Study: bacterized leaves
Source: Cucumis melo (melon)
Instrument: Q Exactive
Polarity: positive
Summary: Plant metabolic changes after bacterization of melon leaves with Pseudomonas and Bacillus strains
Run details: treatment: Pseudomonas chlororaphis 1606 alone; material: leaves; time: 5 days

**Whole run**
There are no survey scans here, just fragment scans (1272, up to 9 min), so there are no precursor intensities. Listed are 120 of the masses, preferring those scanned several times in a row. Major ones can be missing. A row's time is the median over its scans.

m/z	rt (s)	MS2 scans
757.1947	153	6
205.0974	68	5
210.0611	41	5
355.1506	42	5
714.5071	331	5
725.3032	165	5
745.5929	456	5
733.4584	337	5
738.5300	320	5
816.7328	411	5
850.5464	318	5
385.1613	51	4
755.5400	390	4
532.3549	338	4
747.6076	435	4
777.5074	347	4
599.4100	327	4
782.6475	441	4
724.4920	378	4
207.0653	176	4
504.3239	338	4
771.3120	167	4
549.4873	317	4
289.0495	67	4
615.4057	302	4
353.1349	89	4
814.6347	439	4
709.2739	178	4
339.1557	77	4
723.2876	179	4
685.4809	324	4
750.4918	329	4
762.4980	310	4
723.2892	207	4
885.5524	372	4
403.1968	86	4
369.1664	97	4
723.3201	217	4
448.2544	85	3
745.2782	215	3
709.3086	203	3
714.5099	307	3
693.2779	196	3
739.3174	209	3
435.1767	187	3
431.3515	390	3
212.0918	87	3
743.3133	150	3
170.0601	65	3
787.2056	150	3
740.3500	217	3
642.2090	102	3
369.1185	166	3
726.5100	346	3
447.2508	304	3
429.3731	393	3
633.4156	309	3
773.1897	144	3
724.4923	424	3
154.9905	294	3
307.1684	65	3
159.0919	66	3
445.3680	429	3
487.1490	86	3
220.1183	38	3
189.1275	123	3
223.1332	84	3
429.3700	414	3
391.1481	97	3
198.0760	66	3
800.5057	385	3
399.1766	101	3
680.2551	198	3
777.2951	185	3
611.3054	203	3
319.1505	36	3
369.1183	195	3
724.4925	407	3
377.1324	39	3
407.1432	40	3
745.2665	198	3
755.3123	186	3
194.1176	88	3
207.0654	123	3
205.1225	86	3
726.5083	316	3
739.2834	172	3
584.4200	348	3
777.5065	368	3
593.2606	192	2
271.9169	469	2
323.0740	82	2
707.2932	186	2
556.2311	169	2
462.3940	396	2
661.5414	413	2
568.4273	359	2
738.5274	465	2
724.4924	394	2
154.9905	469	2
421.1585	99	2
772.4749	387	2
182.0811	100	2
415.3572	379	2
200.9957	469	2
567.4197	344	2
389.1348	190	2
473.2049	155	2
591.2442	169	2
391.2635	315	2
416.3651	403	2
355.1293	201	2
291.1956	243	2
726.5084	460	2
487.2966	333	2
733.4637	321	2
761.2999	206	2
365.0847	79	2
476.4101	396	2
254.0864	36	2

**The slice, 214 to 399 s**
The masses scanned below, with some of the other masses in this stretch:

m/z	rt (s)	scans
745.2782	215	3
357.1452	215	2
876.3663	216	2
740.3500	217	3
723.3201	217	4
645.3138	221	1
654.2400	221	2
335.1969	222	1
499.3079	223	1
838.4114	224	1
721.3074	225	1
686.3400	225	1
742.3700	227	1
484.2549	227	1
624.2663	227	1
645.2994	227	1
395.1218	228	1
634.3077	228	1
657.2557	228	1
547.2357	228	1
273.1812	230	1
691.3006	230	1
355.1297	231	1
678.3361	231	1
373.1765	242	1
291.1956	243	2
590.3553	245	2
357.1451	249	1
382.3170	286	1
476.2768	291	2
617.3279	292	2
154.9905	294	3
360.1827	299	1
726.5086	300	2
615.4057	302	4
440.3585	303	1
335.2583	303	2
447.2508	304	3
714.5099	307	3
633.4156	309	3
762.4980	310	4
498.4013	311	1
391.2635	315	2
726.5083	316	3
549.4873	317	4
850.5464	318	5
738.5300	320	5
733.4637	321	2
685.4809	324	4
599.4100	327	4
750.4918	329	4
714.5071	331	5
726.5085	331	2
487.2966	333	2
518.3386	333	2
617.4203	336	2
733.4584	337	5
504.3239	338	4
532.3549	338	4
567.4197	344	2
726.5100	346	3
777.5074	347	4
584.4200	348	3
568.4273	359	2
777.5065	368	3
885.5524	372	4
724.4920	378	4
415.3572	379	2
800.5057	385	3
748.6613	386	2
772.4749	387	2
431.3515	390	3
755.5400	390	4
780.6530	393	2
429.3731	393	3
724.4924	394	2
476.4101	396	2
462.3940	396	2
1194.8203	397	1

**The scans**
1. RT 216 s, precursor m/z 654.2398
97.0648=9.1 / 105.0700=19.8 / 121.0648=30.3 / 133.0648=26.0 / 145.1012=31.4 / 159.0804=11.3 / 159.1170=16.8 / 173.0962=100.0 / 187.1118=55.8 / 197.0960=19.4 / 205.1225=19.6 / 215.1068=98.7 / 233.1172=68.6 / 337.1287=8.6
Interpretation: Candidate ion formulas, none certain: C30H40NO15+ 0.81. Top candidate: [M+NH4]+ of C30H36O15. Under C30H40NO15+: peaks explained: 337.1287 C17H21O7+, 233.1172 C14H17O3+, 215.1068 C14H15O2+, 205.1225 C13H17O2+, 197.0960 C14H13O+, 187.1118 C13H15O+, 173.0962 C12H13O+, 159.1170 C12H15+, 159.0804 C11H11O+, 145.1012 C11H13+, 133.0648 C9H9O+, 121.0648 C8H9O+, 105.0700 C8H9+, 97.0648 C6H9O+.

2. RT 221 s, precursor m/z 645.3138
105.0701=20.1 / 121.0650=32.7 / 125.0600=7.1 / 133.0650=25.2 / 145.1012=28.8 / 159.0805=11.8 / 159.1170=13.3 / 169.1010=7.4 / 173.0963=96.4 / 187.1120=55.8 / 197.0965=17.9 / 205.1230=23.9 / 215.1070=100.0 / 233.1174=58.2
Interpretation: Low-mass fragments fit 169.1010 C13H13+, 159.1170 C12H15+, 145.1012 C11H13+, 125.0600 C7H9O2+, 121.0650 C8H9O+, 105.0701 C8H9+. Candidate ion formulas, none certain: C31H49O14+ 0.39.

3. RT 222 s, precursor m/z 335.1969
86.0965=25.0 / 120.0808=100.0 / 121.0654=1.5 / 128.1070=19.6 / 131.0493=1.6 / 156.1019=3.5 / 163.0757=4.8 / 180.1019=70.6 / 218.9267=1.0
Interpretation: Tentatively COC(=O)C(Cc1ccccc1)NC(=O)C(CC(C)C)NC(C)=O or a related isomer (C18H26N2O4, [M+H]+). Likely class: Carboxylic acids and derivatives.
Fragment ions: 180.1019 C10H14NO2+; 163.0757 C10H11O2+; 128.1070 C7H14NO+; 120.0808 C8H10N+; 86.0965 C5H12N+

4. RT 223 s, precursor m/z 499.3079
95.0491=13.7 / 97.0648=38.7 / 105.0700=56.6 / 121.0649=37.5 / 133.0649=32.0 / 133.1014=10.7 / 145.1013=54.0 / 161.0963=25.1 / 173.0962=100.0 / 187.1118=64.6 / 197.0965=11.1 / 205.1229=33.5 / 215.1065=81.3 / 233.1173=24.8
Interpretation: Candidate ion formulas, none certain: C30H43O6+ 0.61; C27H47O6S+ 0.19. Under C30H43O6+: fragment formulas: 233.1173 C14H17O3+, 215.1065 C14H15O2+, 205.1229 C13H17O2+, 197.0965 C14H13O+, 187.1118 C13H15O+, 173.0962 C12H13O+, 161.0963 C11H13O+, 145.1013 C11H13+, 133.1014 C10H13+, 133.0649 C9H9O+, 121.0649 C8H9O+, 105.0700 C8H9+, 97.0648 C6H9O+, 95.0491 C6H7O+.

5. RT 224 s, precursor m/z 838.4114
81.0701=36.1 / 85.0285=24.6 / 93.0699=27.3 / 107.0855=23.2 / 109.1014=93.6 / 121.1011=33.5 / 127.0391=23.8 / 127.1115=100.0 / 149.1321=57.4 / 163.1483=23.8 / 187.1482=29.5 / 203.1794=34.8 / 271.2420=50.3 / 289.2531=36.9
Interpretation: Low-mass fragments fit 163.1483 C12H19+, 149.1321 C11H17+, 127.0391 C6H7O3+, 121.1011 C9H13+, 109.1014 C8H13+, 107.0855 C8H11+, 93.0699 C7H9+, 85.0285 C4H5O2+, 81.0701 C6H9+.

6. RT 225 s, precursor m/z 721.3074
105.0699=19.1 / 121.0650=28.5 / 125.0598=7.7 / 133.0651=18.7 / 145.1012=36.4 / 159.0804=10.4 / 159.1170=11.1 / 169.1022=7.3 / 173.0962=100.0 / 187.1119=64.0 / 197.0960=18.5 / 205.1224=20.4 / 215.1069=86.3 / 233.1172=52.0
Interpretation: Candidate ion formulas, none certain: C36H49O15+ 0.81. Top candidate: [M+H]+ of C36H48O15. Under C36H49O15+: assigned product ions: 233.1172 C14H17O3+, 215.1069 C14H15O2+, 205.1224 C13H17O2+, 197.0960 C14H13O+, 187.1119 C13H15O+, 173.0962 C12H13O+, 169.1022 C13H13+, 159.1170 C12H15+, 159.0804 C11H11O+, 145.1012 C11H13+, 133.0651 C9H9O+, 125.0598 C7H9O2+, 121.0650 C8H9O+, 105.0699 C8H9+.

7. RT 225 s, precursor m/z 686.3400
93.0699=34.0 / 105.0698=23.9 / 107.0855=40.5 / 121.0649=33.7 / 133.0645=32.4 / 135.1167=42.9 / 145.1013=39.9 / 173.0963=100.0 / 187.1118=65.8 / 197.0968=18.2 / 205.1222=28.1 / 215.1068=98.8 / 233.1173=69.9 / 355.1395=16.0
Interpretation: Candidate ion formulas, none certain: C33H52NO14+ 0.57. Top candidate: [M+NH4]+ of C33H48O14. Under C33H52NO14+: assigned ions: 355.1395 C17H23O8+, 233.1173 C14H17O3+, 215.1068 C14H15O2+, 205.1222 C13H17O2+, 197.0968 C14H13O+, 187.1118 C13H15O+, 173.0963 C12H13O+, 145.1013 C11H13+, 135.1167 C10H15+, 133.0645 C9H9O+, 121.0649 C8H9O+, 107.0855 C8H11+, 105.0698 C8H9+, 93.0699 C7H9+.

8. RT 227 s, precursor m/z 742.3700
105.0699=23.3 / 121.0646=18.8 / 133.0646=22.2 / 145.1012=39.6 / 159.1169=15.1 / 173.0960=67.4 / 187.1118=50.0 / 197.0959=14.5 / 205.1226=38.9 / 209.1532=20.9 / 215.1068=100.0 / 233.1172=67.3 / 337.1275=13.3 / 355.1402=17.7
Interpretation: Low-mass fragments fit 159.1169 C12H15+, 145.1012 C11H13+, 105.0699 C8H9+. Candidate ion formulas, none certain: C29H60NO20+ 0.22.

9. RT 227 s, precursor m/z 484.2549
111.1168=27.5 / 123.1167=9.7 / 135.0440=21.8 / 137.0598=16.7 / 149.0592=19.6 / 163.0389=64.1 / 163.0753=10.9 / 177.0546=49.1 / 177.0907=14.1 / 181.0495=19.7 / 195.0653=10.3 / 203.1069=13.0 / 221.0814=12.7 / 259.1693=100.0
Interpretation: Ion C24H38NO9+, likely [M+NH4]+ of C24H34O9; structure open.
Fragment ions: 259.1693 C17H23O2+; 221.0814 C12H13O4+; 203.1069 C13H15O2+; 195.0653 C10H11O4+; 181.0495 C9H9O4+; 177.0907 C11H13O2+; 177.0546 C10H9O3+; 163.0753 C10H11O2+; 163.0389 C9H7O3+; 149.0592 C9H9O2+; 137.0598 C8H9O2+; 135.0440 C8H7O2+; 123.1167 C9H15+; 111.1168 C8H15+

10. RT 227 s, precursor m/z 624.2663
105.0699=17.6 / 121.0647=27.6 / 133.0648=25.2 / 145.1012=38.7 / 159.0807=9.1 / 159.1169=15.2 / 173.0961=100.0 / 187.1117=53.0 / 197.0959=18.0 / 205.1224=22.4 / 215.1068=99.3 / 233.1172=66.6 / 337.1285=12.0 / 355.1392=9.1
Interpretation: Candidate ion formulas, none certain: C30H42NO13+ 0.69. Top candidate: [M+NH4]+ of C30H38O13. Under C30H42NO13+: fragments: 355.1392 C17H23O8+, 337.1285 C17H21O7+, 233.1172 C14H17O3+, 215.1068 C14H15O2+, 205.1224 C13H17O2+, 197.0959 C14H13O+, 187.1117 C13H15O+, 173.0961 C12H13O+, 159.1169 C12H15+, 159.0807 C11H11O+, 145.1012 C11H13+, 133.0648 C9H9O+, 121.0647 C8H9O+, 105.0699 C8H9+.

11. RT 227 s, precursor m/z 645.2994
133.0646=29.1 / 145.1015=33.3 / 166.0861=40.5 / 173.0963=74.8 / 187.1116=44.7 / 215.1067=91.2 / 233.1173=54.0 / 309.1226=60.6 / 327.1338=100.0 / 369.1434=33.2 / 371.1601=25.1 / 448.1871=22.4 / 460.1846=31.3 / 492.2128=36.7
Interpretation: Low-mass fragments fit 145.1015 C11H13+.

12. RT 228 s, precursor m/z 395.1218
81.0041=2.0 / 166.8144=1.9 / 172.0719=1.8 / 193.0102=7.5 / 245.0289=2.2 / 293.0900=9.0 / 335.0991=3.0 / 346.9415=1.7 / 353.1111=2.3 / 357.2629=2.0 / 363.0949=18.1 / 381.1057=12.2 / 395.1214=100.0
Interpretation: Losses from the precursor: CH4O to 363.0949, C2H2O to 353.1111. Candidate ion formulas, none certain: C14H24N2O9P+ 0.61; C19H18F3N2O4+ 0.26; C19H20N2NaO6+ 0.10. Top candidate: [M+H]+ of C14H23N2O9P. Under C14H24N2O9P+: peaks explained: 381.1057 C13H22N2O9P+, 363.0949 C13H20N2O8P+, 353.1111 C12H22N2O8P+, 335.0991 C12H20N2O7P+, 293.0900 C10H18N2O6P+.

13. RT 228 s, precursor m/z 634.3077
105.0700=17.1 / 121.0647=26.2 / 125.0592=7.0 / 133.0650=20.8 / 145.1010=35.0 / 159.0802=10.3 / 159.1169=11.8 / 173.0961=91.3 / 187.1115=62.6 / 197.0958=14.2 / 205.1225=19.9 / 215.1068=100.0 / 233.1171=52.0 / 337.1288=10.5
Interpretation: Candidate ion formulas, none certain: C29H48NO14+ 0.75. Top candidate: [M+NH4]+ of C29H44O14. Under C29H48NO14+: fragments: 337.1288 C17H21O7+, 233.1171 C14H17O3+, 215.1068 C14H15O2+, 205.1225 C13H17O2+, 197.0958 C14H13O+, 187.1115 C13H15O+, 173.0961 C12H13O+, 159.1169 C12H15+, 159.0802 C11H11O+, 145.1010 C11H13+, 133.0650 C9H9O+, 125.0592 C7H9O2+, 121.0647 C8H9O+, 105.0700 C8H9+.

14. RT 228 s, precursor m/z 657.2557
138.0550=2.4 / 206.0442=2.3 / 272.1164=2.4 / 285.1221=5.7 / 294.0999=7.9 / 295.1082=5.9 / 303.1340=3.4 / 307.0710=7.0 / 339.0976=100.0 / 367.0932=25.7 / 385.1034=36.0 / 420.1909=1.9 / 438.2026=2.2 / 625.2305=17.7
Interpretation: Ion formula probably C35H37N4O9+. Likely class: Tetrapyrroles and derivatives.
Fragment ions: 625.2305 C34H33N4O8+ loss of CH4O; 385.1034 C19H17N2O7+; 367.0932 C19H15N2O6+; 339.0976 C18H15N2O5+; 307.0710 C17H11N2O4+; 295.1082 C17H15N2O3+

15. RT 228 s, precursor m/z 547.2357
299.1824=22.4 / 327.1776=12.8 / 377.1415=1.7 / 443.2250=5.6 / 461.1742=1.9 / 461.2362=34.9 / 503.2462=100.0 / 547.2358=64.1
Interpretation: Ion formula probably C23H40NaO13+.
Fragment ions: 547.2358 precursor; 503.2462 C22H40NaO11+ loss of CO2; 461.2362 C20H38NaO10+ loss of C3H2O3; 443.2250 C20H36NaO9+; 327.1776 C15H28NaO6+; 299.1824 C14H28NaO5+

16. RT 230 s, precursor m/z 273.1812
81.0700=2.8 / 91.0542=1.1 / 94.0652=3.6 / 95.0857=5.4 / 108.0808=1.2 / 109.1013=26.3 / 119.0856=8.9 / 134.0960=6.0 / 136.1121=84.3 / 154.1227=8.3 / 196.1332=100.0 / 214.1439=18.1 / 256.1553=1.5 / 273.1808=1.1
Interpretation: Ion C13H25N2O4+, likely [M+NH4]+ of C13H21NO4; structure open.
Fragment ions: 273.1808 precursor; 214.1439 C11H20NO3+ loss of C2H5NO; 196.1332 C11H18NO2+ loss of C2H7NO2; 154.1227 C9H16NO+; 136.1121 C9H14N+; 134.0960 C9H12N+; 119.0856 C9H11+; 109.1013 C8H13+; 95.0857 C7H11+

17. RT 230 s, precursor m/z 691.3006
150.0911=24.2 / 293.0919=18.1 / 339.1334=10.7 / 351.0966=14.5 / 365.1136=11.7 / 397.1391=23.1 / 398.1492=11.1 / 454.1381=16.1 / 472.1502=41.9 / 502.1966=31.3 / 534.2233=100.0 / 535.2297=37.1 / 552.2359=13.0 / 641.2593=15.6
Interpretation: Ion formula probably C36H43N4O10+.
Fragment ions: 641.2593 C35H37N4O8+; 535.2297 C26H35N2O10+; 534.2233 C29H32N3O7+; 502.1966 C28H28N3O6+; 472.1502 C26H22N3O6+; 454.1381 C26H20N3O5+; 398.1492 C24H20N3O3+; 397.1391 C21H21N2O6+; 365.1136 C20H17N2O5+; 351.0966 C19H15N2O5+; 339.1334 C19H19N2O4+; 293.0919 C17H13N2O3+; 150.0911 C9H12NO+

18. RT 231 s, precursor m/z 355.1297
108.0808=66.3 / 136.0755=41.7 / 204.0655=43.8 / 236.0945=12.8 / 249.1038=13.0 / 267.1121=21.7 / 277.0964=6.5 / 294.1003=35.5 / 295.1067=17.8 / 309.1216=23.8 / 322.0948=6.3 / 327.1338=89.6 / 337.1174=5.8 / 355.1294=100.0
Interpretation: Composition C19H19N2O5+; not identified further.
Fragment ions: 355.1294 precursor; 337.1174 C19H17N2O4+ loss of H2O; 327.1338 C18H19N2O4+ loss of CO; 295.1067 C17H15N2O3+ loss of C2H4O2; 294.1003 C17H14N2O3+•; 277.0964 C17H13N2O2+ loss of C2H6O3; 267.1121 C16H15N2O2+ loss of C3H4O3; 236.0945 C15H12N2O+•; 204.0655 C11H10NO3+; 136.0755 C8H10NO+; 108.0808 C7H10N+

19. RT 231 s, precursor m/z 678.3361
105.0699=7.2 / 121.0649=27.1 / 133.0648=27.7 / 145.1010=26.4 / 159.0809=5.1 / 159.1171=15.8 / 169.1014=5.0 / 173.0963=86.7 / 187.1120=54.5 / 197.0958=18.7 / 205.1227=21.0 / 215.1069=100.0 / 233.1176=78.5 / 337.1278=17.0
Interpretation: Low-mass fragments fit 159.1171 C12H15+, 145.1010 C11H13+, 121.0649 C8H9O+, 105.0699 C8H9+. Candidate ion formulas, none certain: C31H52NO15+ 0.17.

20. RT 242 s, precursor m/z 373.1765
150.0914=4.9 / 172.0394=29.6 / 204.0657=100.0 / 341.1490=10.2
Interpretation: Ion formula probably C20H25N2O5+.
Fragment ions: 341.1490 C19H21N2O4+ loss of CH4O; 204.0657 C11H10NO3+; 172.0394 C10H6NO2+; 150.0914 C9H12NO+

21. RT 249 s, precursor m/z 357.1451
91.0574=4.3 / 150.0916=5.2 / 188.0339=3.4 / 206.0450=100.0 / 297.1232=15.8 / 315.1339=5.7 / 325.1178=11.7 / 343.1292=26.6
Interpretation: Formula C19H20N2O5 ([M+H]+), rings plus double bonds: 11. No structure assigned.
Fragment ions: 343.1292 C18H19N2O5+ loss of CH2; 325.1178 C18H17N2O4+ loss of CH4O; 315.1339 C17H19N2O4+ loss of C2H2O; 297.1232 C17H17N2O3+ loss of C2H4O2; 206.0450 C10H8NO4+; 150.0916 C9H12NO+

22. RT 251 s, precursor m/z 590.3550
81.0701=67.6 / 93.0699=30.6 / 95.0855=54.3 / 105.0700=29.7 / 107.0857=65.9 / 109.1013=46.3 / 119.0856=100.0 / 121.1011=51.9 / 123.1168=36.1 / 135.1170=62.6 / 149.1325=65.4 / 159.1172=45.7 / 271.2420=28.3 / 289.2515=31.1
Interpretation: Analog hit: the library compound | C=C1C(OC2OC(CO)C(O)C(O)C2O)CC2C(C)(C)C(O)CCC2(C)C1CCC(C)=CCOC(=O)CC(=O)O | [M+NH4]+ | delta +2.0157 | +H2. Likely C29H48O11, observed as [M+NH4]+. The scaffold is a hypothesis.
Fragment ions: 271.2420 C20H31+; 159.1172 C12H15+; 149.1325 C11H17+; 135.1170 C10H15+; 123.1168 C9H15+; 121.1011 C9H13+; 119.0856 C9H11+; 109.1013 C8H13+; 107.0857 C8H11+; 105.0700 C8H9+; 95.0855 C7H11+; 93.0699 C7H9+; 81.0701 C6H9+

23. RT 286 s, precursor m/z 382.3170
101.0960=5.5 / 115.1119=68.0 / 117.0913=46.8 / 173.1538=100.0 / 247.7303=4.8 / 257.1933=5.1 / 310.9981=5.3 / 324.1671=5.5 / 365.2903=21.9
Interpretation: Ion C19H44NO6+, likely [M+NH4]+ of C19H40O6; structure open. Likely class: Organooxygen compounds.
Candidates for C19H40O6 [M+NH4]+, with the chance of each: 5,8,11,14-tetramethyl-4,7,10,13,16-pentaoxaicosan-2-ol, CCCCOCC(C)OCC(C)OCC(C)OCC(C)OCC(C)O: 47%; CCCCOC(C)COC(C)COC(C)COC(C)COC(C)CO: 11%; CC(C)COC(C)COC(C)COC(C)COC(C)COC(C)CO: 9%; something else: 33%
Fragment ions: 365.2903 C19H41O6+ loss of NH3; 173.1538 C10H21O2+; 117.0913 C6H13O2+; 115.1119 C7H15O+; 101.0960 C6H13O+

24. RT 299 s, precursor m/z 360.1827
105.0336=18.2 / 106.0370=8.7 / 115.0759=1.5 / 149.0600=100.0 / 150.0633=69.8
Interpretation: Ion formula probably C20H26NO5+.
Fragment ions: 149.0600 C9H9O2+; 105.0336 C7H5O+

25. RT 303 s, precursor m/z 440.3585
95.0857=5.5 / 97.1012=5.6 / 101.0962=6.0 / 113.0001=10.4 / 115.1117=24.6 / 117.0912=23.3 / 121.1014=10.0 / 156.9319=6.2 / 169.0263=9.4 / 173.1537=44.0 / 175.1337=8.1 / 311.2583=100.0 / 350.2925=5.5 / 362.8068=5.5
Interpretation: Ion C22H50NO7+, likely [M+NH4]+ of C22H46O7; structure open. Likely class: Organooxygen compounds. A better scan would help confirm this.
Candidates for C22H46O7 [M+NH4]+, with the chance of each: CCCCOCC(C)OCC(C)OCC(C)OCC(C)OCC(C)OCC(C)O: 38%; CCCCOC(C)COC(C)COC(C)COC(C)COC(C)COC(C)CO: 16%; CC(C)COC(C)COC(C)COC(C)COC(C)COC(C)COC(C)CO: 8%; something else: 38%
Fragment ions: 311.2583 C19H35O3+; 175.1337 C9H19O3+; 173.1537 C10H21O2+; 121.1014 C9H13+; 117.0912 C6H13O2+; 115.1117 C7H15O+; 101.0962 C6H13O+; 97.1012 C7H13+; 95.0857 C7H11+

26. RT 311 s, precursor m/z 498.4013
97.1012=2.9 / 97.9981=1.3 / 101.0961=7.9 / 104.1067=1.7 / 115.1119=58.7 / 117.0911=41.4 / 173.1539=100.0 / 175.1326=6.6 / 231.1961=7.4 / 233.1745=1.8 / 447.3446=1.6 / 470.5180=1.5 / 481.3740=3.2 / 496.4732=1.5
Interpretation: Ion C25H56NO8+, likely [M+NH4]+ of C25H52O8; structure open. Likely class: Organooxygen compounds.
Fragment ions: 231.1961 C13H27O3+; 175.1326 C9H19O3+; 173.1539 C10H21O2+; 117.0911 C6H13O2+; 115.1119 C7H15O+; 101.0961 C6H13O+

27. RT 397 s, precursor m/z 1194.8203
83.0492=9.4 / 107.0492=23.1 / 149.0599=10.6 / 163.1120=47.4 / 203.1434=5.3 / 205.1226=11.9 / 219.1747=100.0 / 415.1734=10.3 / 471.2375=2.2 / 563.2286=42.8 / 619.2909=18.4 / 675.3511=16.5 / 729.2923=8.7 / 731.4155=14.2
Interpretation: [M+NH4]+ of C73H108O12, probably Antioxidant 1010, CC(C)(C)c1cc(CCC(=O)OCC(COC(=O)CCc2cc(C(C)(C)C)c(O)c(C(C)(C)C)c2)(COC(=O)CCc2cc(C(C)(C)C)c(O)c(C(C)(C)C)c2)COC(=O)CCc2cc(C(C)(C)C)c(O)c(C(C)(C)C)c2)cc(C(C)(C)C)c1O.
Candidates for C73H108O12 [M+NH4]+, with the chance of each: Antioxidant 1010, CC(C)(C)c1cc(CCC(=O)OCC(COC(=O)CCc2cc(C(C)(C)C)c(O)c(C(C)(C)C)c2)(COC(=O)CCc2cc(C(C)(C)C)c(O)c(C(C)(C)C)c2)COC(=O)CCc2cc(C(C)(C)C)c(O)c(C(C)(C)C)c2)cc(C(C)(C)C)c1O: 85%; something else: 15%
Fragment ions: 731.4155 C44H59O9+; 729.2923 C41H45O12+; 675.3511 C40H51O9+; 415.1734 C23H27O7+; 219.1747 C15H23O+ (piece *Cc1cc(C(C)(C)C)c(O)c(C(C)(C)C)c1); 205.1226 C13H17O2+; 203.1434 C14H19O+; 163.1120 C11H15O+; 149.0599 C9H9O2+; 107.0492 C7H7O+ hydroxybenzyl; 83.0492 C5H7O+

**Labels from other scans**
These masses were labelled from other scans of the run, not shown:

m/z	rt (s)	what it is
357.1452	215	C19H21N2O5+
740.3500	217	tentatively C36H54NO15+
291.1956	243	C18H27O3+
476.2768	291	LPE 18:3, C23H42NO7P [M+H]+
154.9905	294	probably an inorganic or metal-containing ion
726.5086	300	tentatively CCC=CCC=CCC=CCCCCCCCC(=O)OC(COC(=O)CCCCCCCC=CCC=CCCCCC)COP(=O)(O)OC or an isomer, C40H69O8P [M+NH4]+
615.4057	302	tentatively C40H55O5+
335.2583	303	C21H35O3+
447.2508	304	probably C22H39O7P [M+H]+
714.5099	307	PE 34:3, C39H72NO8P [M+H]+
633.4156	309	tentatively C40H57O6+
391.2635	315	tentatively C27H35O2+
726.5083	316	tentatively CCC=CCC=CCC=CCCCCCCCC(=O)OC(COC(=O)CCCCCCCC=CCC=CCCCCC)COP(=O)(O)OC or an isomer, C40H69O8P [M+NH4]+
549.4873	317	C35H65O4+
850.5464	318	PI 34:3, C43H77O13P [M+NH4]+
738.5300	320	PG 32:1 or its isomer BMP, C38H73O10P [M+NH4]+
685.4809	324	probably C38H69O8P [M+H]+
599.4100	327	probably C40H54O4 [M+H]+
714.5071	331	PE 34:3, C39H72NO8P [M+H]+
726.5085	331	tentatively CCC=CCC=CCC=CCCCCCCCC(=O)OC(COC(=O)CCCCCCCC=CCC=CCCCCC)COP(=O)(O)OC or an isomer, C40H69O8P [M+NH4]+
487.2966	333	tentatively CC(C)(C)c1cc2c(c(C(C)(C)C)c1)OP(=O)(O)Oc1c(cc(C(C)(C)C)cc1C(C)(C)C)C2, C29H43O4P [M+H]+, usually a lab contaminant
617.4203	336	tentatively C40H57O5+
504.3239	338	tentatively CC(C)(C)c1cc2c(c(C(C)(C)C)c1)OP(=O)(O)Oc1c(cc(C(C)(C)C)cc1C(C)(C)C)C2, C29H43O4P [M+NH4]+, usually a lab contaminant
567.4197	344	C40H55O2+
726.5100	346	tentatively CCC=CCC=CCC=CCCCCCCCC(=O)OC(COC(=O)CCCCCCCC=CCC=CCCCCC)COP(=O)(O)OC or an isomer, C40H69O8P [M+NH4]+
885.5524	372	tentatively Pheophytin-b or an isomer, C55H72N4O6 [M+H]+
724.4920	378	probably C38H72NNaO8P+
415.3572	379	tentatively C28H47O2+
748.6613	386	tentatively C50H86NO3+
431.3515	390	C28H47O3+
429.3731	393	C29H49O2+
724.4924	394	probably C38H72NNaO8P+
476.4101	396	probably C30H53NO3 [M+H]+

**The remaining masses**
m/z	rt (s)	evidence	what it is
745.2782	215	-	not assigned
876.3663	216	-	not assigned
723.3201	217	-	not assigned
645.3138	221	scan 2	not assigned
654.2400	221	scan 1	not assigned
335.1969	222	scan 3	tentatively COC(=O)C(Cc1ccccc1)NC(=O)C(CC(C)C)NC(C)=O or an isomer, C18H26N2O4 [M+H]+
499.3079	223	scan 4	not assigned
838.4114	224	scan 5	not assigned
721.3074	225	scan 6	not assigned
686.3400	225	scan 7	not assigned
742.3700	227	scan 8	not assigned
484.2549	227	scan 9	probably C24H34O9 [M+NH4]+
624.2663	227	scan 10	not assigned
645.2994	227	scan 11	not assigned
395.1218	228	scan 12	not assigned
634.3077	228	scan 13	not assigned
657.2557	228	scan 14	tentatively C35H37N4O9+
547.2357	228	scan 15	tentatively C23H40NaO13+
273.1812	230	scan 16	probably C13H21NO4 [M+NH4]+
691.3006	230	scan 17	tentatively C36H43N4O10+
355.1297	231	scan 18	C19H19N2O5+
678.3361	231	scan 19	not assigned
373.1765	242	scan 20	tentatively C20H25N2O5+
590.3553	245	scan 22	probably C29H48O11 [M+NH4]+
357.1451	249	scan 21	probably C19H20N2O5 [M+H]+
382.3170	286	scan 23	probably C19H40O6 [M+NH4]+
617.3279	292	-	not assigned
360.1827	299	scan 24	tentatively C20H26NO5+
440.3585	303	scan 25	probably C22H46O7 [M+NH4]+
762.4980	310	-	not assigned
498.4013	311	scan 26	probably C25H52O8 [M+NH4]+
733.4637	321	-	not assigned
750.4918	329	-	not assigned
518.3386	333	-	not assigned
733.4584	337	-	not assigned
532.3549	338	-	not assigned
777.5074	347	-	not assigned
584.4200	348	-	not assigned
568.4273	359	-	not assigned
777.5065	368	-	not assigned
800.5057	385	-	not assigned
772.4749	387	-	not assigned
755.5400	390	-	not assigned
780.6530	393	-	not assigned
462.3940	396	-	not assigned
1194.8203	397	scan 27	likely Antioxidant 1010, C73H108O12 [M+NH4]+, usually a lab contaminant